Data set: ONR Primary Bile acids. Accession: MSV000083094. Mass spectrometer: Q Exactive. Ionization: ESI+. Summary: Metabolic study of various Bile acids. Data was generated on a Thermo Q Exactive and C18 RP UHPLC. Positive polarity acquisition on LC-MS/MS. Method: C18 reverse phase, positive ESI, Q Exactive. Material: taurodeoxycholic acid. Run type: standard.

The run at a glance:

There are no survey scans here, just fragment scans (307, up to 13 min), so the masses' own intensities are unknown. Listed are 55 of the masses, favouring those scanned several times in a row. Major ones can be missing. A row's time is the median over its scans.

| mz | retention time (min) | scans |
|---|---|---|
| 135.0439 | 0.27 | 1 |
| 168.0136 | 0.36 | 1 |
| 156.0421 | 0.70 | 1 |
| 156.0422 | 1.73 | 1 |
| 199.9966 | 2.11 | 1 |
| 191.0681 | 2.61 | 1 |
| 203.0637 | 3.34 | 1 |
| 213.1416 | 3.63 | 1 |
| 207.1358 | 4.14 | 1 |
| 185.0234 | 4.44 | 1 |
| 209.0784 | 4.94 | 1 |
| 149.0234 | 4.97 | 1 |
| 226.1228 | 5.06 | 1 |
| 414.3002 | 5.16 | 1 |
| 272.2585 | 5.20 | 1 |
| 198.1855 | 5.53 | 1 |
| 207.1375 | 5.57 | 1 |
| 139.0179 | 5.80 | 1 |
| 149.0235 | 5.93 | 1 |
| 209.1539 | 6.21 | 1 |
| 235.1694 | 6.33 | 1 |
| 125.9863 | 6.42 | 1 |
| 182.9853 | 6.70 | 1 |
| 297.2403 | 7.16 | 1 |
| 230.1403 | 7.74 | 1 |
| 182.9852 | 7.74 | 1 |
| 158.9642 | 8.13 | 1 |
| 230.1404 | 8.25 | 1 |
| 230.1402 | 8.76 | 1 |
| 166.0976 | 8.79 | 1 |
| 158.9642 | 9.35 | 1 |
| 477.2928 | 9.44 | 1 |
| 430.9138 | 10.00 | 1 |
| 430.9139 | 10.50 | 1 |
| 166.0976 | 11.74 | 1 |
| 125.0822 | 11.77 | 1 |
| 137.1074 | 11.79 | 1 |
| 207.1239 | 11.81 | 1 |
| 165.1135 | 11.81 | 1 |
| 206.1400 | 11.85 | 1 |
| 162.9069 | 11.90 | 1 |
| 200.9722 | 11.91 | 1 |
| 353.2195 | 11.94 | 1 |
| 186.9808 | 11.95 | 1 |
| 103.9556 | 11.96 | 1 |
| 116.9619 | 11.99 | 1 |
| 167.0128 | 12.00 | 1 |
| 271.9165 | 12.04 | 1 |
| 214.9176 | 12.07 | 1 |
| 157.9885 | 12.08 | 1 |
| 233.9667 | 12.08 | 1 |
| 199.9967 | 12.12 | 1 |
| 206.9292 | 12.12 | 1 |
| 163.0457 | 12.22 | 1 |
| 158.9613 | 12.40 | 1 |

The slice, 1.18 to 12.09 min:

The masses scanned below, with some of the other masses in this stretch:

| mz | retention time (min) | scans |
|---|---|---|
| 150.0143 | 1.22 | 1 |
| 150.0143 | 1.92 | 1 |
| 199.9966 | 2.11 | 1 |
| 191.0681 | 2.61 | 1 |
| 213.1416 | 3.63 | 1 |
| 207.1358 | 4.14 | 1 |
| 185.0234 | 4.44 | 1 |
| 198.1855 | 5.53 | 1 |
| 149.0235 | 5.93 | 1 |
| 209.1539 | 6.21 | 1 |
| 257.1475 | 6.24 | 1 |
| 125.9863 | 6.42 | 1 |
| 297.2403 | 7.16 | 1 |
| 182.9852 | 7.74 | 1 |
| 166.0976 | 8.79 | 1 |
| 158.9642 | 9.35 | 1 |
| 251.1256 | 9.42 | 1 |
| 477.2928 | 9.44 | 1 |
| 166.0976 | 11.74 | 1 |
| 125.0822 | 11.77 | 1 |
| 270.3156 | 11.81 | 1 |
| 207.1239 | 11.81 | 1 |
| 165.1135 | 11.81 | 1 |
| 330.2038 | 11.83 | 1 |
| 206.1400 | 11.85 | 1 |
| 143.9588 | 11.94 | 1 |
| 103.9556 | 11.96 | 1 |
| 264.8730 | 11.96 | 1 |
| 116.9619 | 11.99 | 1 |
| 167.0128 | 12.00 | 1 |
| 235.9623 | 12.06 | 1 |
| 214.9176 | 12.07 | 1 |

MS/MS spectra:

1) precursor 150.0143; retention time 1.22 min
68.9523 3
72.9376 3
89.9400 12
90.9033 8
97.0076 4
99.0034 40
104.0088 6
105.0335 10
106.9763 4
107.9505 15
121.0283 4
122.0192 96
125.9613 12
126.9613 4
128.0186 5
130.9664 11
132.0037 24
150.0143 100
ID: Losses from the precursor: H2O to 132.0037, CO to 122.0192. No formula scored well. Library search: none.

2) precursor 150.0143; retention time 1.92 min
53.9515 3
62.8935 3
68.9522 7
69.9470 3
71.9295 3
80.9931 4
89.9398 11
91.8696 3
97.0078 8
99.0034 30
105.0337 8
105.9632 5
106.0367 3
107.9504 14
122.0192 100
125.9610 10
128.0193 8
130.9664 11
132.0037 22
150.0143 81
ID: Losses from the precursor: H2O to 132.0037, CO to 122.0192. No formula scored well. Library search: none.

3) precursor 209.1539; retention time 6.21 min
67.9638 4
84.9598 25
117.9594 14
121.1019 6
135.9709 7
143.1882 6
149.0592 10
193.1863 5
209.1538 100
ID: Reads as inorganic or metal-containing ion. This scan alone may not settle the call.

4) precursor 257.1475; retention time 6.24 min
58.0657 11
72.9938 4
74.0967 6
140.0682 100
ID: Ion formula probably C10H22N2NaO4+. This scan alone may not settle the call.
Assigned peaks: 58.0657 C3H8N+ (C7H14NNaO4 lost); 74.0967 C4H12N+ (C6H10NNaO4 lost); 140.0682 C5H11NNaO2+ (C5H11NO2 lost)

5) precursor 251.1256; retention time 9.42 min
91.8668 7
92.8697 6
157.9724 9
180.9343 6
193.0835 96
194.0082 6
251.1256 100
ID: Ion formula probably C12H20NaO4+.
Assigned peaks: 193.0835 C9H14NaO3+ (C3H6O lost); 251.1256 C12H20NaO4+ (precursor)

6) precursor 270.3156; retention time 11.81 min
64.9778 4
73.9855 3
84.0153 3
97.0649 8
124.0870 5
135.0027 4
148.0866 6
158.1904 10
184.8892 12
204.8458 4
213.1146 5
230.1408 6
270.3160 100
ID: Ion formula probably C18H40N+.

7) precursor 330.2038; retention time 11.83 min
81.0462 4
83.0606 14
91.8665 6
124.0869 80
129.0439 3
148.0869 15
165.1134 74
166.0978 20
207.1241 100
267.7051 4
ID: No formula scored well. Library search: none.

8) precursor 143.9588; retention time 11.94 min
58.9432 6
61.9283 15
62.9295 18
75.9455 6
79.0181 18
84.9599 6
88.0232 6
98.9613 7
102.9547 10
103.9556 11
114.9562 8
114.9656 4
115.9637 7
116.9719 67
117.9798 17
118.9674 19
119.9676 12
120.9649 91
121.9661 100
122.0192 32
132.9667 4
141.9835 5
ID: Reads as inorganic or metal-containing ion.

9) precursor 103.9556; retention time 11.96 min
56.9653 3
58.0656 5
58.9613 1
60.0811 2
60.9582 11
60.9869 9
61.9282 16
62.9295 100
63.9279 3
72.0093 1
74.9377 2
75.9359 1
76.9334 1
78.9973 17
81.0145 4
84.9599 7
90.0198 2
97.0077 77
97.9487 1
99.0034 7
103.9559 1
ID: Reads as inorganic or metal-containing ion. This scan alone may not settle the call.

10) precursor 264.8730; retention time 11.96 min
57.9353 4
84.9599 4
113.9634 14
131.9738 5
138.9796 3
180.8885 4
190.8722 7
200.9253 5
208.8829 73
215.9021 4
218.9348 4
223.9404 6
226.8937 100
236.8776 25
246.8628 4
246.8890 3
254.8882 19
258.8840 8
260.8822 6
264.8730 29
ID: Reads as inorganic or metal-containing ion.

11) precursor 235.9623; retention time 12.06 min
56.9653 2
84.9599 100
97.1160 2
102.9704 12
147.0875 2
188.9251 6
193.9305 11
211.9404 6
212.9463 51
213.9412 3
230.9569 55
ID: Reads as inorganic or metal-containing ion.

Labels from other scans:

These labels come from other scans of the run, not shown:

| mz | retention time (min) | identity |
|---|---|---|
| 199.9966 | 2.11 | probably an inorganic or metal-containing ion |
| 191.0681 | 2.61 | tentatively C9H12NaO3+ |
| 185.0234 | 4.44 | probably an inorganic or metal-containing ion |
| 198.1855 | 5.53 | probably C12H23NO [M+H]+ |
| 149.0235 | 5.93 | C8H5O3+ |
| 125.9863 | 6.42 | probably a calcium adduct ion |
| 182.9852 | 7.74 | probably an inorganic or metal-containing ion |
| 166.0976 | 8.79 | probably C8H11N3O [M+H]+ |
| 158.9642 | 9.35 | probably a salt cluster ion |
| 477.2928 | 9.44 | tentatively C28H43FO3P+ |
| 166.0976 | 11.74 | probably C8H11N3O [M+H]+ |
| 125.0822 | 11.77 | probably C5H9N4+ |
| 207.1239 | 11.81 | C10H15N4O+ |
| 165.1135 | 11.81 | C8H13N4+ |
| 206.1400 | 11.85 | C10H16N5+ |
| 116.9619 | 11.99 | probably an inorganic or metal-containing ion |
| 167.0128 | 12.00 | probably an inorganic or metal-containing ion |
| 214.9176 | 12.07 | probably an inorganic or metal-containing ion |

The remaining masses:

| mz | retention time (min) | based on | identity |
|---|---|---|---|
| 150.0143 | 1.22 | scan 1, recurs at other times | not assigned (perhaps background, or a peak's tail) |
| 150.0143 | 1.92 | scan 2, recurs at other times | not assigned (perhaps background, or a peak's tail) |
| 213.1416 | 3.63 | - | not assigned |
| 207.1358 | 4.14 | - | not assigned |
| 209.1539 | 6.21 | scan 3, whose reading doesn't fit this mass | not assigned |
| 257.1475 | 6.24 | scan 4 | tentatively C10H22N2NaO4+ |
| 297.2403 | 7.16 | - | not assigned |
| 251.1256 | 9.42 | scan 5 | tentatively C12H20NaO4+ |
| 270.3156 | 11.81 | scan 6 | tentatively C18H40N+ |
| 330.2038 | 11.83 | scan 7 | not assigned |
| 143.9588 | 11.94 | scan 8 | probably an inorganic or metal-containing ion |
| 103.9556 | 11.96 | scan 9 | probably an inorganic or metal-containing ion |
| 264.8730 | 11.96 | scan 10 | probably an inorganic or metal-containing ion |
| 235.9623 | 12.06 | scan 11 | probably an inorganic or metal-containing ion |